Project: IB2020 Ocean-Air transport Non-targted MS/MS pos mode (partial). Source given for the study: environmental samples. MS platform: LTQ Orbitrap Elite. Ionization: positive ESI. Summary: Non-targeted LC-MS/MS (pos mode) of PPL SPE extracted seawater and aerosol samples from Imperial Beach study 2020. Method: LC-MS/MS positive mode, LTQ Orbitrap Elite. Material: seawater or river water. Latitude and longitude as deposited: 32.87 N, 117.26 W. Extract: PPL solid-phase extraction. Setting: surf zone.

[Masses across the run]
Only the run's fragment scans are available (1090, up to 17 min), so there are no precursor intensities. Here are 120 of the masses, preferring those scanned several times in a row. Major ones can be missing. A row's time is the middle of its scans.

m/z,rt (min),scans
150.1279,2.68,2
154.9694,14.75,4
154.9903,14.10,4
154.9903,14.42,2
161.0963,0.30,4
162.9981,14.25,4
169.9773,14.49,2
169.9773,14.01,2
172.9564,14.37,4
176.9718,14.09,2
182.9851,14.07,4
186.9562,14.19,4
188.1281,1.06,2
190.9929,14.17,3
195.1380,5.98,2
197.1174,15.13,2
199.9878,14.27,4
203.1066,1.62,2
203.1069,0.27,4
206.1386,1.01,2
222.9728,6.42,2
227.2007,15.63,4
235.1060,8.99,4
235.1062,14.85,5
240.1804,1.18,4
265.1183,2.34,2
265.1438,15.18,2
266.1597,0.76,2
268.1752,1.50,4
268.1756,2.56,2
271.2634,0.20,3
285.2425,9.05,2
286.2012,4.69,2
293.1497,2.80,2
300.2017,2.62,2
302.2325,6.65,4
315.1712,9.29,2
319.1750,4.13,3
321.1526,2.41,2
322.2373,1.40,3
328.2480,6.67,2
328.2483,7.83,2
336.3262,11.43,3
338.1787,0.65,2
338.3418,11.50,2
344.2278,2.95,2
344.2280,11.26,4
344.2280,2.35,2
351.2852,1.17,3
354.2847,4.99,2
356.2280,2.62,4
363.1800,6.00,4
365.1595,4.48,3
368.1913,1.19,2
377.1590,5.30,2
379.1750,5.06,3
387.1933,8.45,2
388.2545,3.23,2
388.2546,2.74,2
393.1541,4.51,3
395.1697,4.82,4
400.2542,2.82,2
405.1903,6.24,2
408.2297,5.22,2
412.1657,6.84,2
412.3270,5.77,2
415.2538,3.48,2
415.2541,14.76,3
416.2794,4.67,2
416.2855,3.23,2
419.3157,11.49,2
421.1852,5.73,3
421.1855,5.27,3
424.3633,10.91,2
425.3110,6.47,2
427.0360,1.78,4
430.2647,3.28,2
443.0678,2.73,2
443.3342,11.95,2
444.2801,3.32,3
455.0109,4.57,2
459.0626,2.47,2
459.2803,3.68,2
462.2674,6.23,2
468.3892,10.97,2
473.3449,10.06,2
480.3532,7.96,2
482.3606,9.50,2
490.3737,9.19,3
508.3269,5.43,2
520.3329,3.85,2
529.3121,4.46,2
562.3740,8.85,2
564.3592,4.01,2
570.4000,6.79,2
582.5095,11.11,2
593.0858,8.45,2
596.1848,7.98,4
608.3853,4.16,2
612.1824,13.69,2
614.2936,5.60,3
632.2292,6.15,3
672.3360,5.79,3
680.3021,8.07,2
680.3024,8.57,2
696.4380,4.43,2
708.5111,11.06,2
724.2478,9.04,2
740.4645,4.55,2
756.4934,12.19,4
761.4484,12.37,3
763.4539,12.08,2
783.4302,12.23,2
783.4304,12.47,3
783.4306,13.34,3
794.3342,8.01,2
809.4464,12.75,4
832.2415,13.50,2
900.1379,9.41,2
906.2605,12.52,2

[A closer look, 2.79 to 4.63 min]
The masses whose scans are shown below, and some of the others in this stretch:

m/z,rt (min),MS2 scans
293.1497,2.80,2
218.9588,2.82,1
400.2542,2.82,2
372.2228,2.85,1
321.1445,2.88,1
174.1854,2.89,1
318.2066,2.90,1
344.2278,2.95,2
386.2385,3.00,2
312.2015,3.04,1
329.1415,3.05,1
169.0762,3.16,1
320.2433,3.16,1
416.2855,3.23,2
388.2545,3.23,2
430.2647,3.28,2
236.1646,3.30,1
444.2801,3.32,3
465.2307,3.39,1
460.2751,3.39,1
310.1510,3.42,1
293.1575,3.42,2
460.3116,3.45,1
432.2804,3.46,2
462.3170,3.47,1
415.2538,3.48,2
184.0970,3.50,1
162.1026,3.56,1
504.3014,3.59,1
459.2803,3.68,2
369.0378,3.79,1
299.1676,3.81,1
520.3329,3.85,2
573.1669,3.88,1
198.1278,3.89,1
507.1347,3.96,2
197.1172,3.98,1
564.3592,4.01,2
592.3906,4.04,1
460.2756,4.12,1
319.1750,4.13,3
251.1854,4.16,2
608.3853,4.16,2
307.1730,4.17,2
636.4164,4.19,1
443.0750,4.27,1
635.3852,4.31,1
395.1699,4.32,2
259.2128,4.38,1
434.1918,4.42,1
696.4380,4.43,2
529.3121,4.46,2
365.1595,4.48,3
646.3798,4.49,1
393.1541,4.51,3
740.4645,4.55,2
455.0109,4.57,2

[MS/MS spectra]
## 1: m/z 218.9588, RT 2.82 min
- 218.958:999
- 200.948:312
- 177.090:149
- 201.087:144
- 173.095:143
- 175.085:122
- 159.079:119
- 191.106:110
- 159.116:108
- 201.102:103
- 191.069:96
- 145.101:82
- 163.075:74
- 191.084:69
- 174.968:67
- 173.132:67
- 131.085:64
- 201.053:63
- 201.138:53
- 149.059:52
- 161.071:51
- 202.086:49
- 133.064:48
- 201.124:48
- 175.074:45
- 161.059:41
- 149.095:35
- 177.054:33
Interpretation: Losses from the precursor: H2O to 200.948, CO2 to 174.968.

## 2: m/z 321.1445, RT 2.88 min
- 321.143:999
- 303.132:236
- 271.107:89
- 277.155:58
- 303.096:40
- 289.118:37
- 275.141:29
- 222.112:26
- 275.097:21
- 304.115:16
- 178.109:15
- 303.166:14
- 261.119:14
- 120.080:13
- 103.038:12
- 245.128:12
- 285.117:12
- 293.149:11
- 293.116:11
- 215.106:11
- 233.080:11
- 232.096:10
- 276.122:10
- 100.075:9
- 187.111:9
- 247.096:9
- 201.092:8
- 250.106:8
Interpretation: Composition C16H21N2O5+; not identified further. (p = 1.00).
Peak assignments:
  103.038 C4H7O3+
  120.080 C8H10N+
  215.106 C14H15O2+
  222.112 C12H16NO3+
  232.096 C13H14NO3+
  233.080 C13H13O4+
  245.128 C14H17N2O2+
  271.107 C15H15N2O3+
  276.122 C15H18NO4+
  277.155 C15H21N2O3+
  293.149 C15H21N2O4+
  303.132 C16H19N2O4+
  321.143 C16H21N2O5+ precursor

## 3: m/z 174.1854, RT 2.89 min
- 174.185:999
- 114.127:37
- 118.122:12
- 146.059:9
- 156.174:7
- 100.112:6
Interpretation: Likely formula C10H23NO ([M+H]+, ion C10H24NO+). (p = 0.86). Class: Organonitrogen compounds.
Candidates for C10H23NO [M+H]+, with the chance of each:
  44% 2-(dibutylamino)ethanol, CCCCN(CCO)CCCC
  56% other
Peak assignments:
  100.112 C6H14N+
  114.127 C7H16N+
  118.122 C6H16NO+
  156.174 C10H22N+
  174.185 C10H24NO+ precursor

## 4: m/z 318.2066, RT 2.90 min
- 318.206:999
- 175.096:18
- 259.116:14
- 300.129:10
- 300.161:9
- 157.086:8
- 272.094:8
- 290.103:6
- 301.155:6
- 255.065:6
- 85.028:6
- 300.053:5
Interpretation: Best ion formula, uncertain: C19H28NO3+.

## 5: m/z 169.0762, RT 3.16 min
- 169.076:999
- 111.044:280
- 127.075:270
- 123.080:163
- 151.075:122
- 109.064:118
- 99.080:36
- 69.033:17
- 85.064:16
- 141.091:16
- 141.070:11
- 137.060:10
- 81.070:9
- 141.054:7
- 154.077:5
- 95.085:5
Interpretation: Unknown.

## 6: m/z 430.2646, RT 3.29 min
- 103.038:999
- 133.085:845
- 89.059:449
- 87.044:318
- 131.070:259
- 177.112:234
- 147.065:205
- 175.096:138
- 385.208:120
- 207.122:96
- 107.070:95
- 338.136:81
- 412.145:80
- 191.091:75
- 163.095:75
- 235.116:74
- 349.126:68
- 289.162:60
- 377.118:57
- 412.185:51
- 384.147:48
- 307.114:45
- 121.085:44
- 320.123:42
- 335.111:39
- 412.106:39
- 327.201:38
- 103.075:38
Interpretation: Likely formula C18H36O10 ([M+NH4]+, ion C18H40NO10+). (p = 0.91).
Candidates for C18H36O10 [M+NH4]+, with the chance of each:
  35% CCOC(=O)COCCOCCOCCOCCOCCOCCOCCO
  13% COC(=O)CCOCCOCCOCCOCCOCCOCCOCCO
  52% other
Peak assignments:
  87.044 C4H7O2+
  89.059 C4H9O2+
  103.038 C4H7O3+
  107.070 C4H11O3+
  121.085 C5H13O3+
  131.070 C6H11O3+
  133.085 C6H13O3+
  147.065 C6H11O4+
  163.095 C7H15O4+
  175.096 C8H15O4+
  177.112 C8H17O4+
  191.091 C8H15O5+
  207.122 C9H19O5+
  235.116 C10H19O6+

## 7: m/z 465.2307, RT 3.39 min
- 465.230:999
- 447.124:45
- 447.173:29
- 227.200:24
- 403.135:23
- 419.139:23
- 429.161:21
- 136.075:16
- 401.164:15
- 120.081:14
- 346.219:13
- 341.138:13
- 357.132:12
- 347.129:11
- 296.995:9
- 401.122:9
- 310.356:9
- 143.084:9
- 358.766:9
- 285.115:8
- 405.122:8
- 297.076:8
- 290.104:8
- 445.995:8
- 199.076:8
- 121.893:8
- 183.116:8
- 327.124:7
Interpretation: By mass alone: 136.075 C8H10NO+, 120.081 C8H10N+. Often a marker: 136.075 (tyrosine immonium), 120.081 (phenylalanine immonium); isomers are possible.

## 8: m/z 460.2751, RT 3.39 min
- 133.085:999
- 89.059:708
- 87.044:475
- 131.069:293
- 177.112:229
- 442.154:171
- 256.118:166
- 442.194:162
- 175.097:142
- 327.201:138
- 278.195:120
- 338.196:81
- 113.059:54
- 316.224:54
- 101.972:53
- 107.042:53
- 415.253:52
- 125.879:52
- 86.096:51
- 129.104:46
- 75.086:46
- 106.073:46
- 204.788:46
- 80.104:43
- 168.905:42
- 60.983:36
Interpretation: Likely formula C19H38O11 ([M+NH4]+, ion C19H42NO11+). (p = 0.70).
Candidates for C19H38O11 [M+NH4]+, with the chance of each:
  33% O=C(O)CCOCCOCCOCCOCCOCCOCCOCCOCCO
  8% COC(=O)COCCOCCOCCOCCOCCOCCOCCOCCO
  59% other
Peak assignments:
  87.044 C4H7O2+
  89.059 C4H9O2+
  113.059 C6H9O2+
  131.069 C6H11O3+
  133.085 C6H13O3+
  177.112 C8H17O4+
  278.195 C13H28NO5+
  327.201 C14H31O8+
  415.253 C18H39O10+

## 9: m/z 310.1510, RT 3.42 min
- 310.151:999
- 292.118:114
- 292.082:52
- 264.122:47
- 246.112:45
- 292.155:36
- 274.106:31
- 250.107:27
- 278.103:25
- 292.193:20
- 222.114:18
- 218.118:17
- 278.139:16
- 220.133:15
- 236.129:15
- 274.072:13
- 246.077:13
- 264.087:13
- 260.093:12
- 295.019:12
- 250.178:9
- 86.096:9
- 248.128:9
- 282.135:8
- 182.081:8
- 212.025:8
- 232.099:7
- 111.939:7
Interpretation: By mass alone: 86.096 C5H12N+.

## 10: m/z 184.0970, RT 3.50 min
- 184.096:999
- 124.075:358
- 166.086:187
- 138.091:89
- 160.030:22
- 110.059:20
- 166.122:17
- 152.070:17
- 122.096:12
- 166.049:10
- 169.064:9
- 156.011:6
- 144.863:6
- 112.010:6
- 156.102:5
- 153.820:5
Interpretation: Likely formula C9H13NO3 ([M+H]+, ion C9H14NO3+). (p = 0.89).
Candidates for C9H13NO3 [M+H]+, with the chance of each:
  7% CC1(C)OC(=O)C2C(=O)NCCC21
  4% O=C(O)CC12CCCN1C(=O)CC2 (in silico)
  89% other
Peak assignments:
  110.059 C6H8NO+
  124.075 C7H10NO+
  138.091 C8H12NO+
  152.070 C8H10NO2+
  166.086 C9H12NO2+
  184.096 C9H14NO3+ precursor

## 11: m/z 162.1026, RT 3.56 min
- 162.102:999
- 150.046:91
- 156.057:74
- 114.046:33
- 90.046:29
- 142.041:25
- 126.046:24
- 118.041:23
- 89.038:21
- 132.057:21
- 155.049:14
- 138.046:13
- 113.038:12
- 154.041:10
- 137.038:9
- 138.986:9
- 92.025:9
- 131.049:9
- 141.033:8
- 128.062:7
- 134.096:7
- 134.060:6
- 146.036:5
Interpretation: By mass alone: 134.096 C9H12N+, 89.038 C7H5+.

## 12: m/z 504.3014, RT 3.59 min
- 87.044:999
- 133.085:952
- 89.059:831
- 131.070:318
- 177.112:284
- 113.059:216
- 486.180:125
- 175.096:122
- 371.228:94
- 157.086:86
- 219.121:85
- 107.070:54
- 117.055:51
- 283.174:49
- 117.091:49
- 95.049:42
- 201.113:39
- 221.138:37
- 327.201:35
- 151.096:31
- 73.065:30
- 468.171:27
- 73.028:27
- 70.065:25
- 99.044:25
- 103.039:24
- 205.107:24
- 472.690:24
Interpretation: Likely formula C21H42O12 ([M+NH4]+, ion C21H46NO12+). (p = 0.90).
Candidates for C21H42O12 [M+NH4]+, with the chance of each:
  13% O=C(O)CCOCCOCCOCCOCCOCCOCCOCCOCCOCCO
  12% COC(=O)COCCOCCOCCOCCOCCOCCOCCOCCOCCO
  75% other
Peak assignments:
  87.044 C4H7O2+
  89.059 C4H9O2+
  95.049 C6H7O+
  107.070 C4H11O3+
  113.059 C6H9O2+
  117.055 C5H9O3+
  117.091 C6H13O2+
  131.070 C6H11O3+
  133.085 C6H13O3+
  157.086 C8H13O3+
  175.096 C8H15O4+
  177.112 C8H17O4+
  219.121 C10H19O5+
  283.174 C12H27O7+

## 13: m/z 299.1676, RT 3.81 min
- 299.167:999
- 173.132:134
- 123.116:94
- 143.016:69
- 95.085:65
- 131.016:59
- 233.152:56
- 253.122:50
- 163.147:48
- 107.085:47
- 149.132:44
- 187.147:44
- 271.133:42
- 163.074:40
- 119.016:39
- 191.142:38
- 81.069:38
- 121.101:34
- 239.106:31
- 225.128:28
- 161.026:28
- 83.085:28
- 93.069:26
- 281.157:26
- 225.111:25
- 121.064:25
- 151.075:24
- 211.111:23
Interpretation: Best ion formula, uncertain: C16H27O3S+. (p = 0.75).
Peak assignments:
  81.069 C6H9+
  83.085 C6H11+
  93.069 C7H9+
  95.085 C7H11+
  107.085 C8H11+
  119.016 C4H7O2S+
  121.064 C8H9O+
  121.101 C9H13+
  123.116 C9H15+
  131.016 C5H7O2S+
  143.016 C6H7O2S+
  149.132 C11H17+
  151.075 C9H11O2+
  161.026 C6H9O3S+
  163.074 C10H11O2+
  163.147 C12H19+
  173.132 C13H17+
  187.147 C14H19+
  191.142 C13H19O+
  233.152 C15H21O2+
  299.167 C16H27O3S+ precursor

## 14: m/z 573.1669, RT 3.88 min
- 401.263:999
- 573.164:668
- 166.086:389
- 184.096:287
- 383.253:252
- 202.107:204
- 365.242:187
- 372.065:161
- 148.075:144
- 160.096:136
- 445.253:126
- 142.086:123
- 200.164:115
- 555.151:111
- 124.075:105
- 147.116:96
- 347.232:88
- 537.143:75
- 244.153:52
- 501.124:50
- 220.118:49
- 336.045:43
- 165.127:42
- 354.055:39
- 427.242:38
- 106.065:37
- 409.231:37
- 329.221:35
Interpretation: By mass alone: 166.086 C9H12NO2+, 160.096 C7H14NO3+, 147.116 C11H15+, 142.086 C7H12NO2+, 124.075 C7H10NO+.

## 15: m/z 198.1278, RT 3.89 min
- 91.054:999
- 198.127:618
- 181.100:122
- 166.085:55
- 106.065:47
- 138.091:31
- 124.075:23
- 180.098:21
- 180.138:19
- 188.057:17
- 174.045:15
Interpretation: Composition C14H16N+; not identified further. (p = 1.00). Class: Benzene and substituted derivatives.
Peak assignments:
  91.054 C7H7+
  106.065 C7H8N+
  181.100 C14H13+
  198.127 C14H16N+ precursor

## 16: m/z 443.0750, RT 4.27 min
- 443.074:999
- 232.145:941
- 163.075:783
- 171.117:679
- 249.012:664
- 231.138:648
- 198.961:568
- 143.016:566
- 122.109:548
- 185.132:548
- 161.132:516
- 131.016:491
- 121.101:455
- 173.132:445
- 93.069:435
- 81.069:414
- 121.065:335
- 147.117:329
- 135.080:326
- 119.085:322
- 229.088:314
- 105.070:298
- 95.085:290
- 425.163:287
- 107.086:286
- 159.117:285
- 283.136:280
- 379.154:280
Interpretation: By mass alone: 173.132 C13H17+, 161.132 C12H17+, 121.101 C9H13+, 121.065 C8H9O+, 119.085 C9H11+, 107.086 C8H11+, 105.070 C8H9+, 95.085 C7H11+, 93.069 C7H9+, 81.069 C6H9+.

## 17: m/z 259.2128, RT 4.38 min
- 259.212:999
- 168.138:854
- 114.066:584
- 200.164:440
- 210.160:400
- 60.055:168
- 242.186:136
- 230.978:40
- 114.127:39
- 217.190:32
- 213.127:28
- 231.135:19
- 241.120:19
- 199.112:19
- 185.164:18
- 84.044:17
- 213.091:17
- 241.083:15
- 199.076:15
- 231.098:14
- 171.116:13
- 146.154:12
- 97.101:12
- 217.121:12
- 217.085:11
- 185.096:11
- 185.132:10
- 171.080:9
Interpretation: Likely formula C12H26N4O2 ([M+H]+, ion C12H27N4O2+). (p = 0.80). Class: Carboxylic acids and derivatives.
Peak assignments:
  114.066 C4H8N3O+
  114.127 C7H16N+
  168.138 C10H18NO+
  200.164 C11H22NO2+
  210.160 C11H20N3O+
  242.186 C12H24N3O2+
  259.212 C12H27N4O2+ precursor

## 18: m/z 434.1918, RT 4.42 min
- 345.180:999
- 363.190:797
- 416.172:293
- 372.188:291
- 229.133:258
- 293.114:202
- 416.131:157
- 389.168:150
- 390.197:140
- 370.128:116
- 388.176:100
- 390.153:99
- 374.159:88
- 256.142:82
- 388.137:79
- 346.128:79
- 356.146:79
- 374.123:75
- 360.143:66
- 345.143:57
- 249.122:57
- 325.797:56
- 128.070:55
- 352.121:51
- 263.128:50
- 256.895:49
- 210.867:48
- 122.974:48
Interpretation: Losses from the precursor: CH3NO to 389.168. By mass alone: 128.070 C6H10NO2+.

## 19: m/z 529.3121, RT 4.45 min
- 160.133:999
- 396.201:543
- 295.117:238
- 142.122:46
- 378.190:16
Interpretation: Candidate ion formulas, none certain: C26H45N2O9+ 0.51. Under C26H45N2O9+: peaks explained: 396.201 C20H30NO7+, 295.117 C15H19O6+, 160.133 C8H18NO2+, 142.122 C8H16NO+.

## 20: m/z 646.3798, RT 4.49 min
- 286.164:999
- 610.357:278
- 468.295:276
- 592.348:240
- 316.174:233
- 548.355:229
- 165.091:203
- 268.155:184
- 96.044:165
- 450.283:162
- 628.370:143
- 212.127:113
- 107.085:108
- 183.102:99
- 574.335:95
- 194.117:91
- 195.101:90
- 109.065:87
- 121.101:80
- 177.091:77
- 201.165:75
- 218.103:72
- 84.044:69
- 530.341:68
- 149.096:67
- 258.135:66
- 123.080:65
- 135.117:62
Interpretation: Best ion formula, uncertain: C32H56NO12+. (p = 0.81).
Peak assignments:
  84.044 C4H6NO+
  96.044 C5H6NO+
  107.085 C8H11+
  109.065 C7H9O+
  121.101 C9H13+
  123.080 C8H11O+
  135.117 C10H15+
  149.096 C10H13O+
  165.091 C10H13O2+
  177.091 C11H13O2+
  183.102 C10H15O3+
  194.117 C11H16NO2+
  195.101 C11H15O3+
  212.127 C11H18NO3+
  286.164 C14H24NO5+
  316.174 C15H26NO6+
  450.283 C25H40NO6+
  468.295 C25H42NO7+
  548.355 C31H50NO7+
  574.335 C32H48NO8+
  610.357 C32H52NO10+

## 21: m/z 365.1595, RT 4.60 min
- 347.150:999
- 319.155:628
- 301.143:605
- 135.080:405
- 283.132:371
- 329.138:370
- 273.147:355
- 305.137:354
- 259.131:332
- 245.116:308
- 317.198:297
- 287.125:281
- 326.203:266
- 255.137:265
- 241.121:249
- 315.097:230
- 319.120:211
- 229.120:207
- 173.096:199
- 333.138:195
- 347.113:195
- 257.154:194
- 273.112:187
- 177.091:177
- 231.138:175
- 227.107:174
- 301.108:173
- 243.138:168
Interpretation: Losses from the precursor: 2 H2O to 329.138, C2H4O2 to 305.137, CH2O2 + H2O to 301.143. By mass alone: 135.080 C9H11O+.

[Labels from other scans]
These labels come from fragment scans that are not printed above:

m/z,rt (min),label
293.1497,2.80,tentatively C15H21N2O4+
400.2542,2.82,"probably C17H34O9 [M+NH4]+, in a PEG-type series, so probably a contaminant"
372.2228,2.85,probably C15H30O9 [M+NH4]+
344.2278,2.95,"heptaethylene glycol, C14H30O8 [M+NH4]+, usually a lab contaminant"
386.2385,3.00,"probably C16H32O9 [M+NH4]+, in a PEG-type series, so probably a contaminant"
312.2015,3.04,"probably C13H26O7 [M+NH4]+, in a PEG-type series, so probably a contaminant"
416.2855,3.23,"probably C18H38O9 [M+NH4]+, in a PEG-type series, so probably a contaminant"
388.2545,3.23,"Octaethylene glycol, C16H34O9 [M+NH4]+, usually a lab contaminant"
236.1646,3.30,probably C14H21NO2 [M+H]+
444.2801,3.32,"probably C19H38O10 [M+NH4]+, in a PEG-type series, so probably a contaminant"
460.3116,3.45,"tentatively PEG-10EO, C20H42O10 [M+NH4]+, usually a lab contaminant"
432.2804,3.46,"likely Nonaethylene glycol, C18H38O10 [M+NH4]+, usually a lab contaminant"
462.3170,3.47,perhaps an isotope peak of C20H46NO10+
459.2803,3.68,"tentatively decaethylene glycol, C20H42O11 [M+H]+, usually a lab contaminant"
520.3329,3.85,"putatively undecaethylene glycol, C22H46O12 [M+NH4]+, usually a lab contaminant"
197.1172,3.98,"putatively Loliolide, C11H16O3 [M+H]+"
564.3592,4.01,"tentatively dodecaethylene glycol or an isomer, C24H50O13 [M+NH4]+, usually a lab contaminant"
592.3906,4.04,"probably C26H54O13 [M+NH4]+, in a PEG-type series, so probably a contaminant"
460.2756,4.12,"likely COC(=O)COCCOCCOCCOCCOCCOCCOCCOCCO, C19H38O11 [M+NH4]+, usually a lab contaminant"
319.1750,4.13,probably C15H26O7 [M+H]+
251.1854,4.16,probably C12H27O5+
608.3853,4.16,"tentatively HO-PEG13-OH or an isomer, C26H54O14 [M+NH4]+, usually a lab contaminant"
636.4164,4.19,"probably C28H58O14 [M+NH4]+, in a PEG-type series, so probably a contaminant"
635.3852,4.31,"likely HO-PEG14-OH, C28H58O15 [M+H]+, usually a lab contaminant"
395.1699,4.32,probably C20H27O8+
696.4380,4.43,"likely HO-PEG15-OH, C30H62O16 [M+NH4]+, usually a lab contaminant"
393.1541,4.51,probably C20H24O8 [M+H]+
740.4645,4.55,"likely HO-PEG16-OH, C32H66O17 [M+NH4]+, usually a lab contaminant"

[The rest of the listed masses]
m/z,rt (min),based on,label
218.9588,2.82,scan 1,no label
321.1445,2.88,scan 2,C16H21N2O5+
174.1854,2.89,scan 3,probably C10H23NO [M+H]+
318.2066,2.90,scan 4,tentatively C19H28NO3+
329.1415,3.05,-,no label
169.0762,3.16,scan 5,no label
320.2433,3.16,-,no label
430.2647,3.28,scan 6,"probably C18H36O10 [M+NH4]+, in a PEG-type series, so probably a contaminant"
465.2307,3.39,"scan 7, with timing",probably [M+Na]+ of the molecule that gives 460.2751 (C19H38O11)
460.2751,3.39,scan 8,probably C19H38O11 [M+NH4]+
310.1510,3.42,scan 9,no label
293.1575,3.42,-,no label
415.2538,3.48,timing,"probably [M+H]+ of the molecule that gives 432.2804 (likely Nonaethylene glycol), usually a lab contaminant"
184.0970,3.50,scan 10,probably C9H13NO3 [M+H]+
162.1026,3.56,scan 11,no label
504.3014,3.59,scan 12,probably C21H42O12 [M+NH4]+
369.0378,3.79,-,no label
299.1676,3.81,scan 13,tentatively C16H27O3S+
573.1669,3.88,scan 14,no label
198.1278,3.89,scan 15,C14H16N+
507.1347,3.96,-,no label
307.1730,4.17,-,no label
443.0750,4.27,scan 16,no label
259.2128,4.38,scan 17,probably C12H26N4O2 [M+H]+
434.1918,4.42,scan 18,no label
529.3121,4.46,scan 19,no label
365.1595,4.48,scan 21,no label
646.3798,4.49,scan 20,tentatively C32H56NO12+
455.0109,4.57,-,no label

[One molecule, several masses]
- At 3.39 min, 2 masses probably come from one molecule, C19H38O11: 460.2751 [M+NH4]+ and 465.2307 [M+Na]+.
- At 3.46 min, 2 masses probably come from one molecule, likely Nonaethylene glycol (C18H38O10), usually a lab contaminant: 432.2804 [M+NH4]+ and 415.2538 [M+H]+.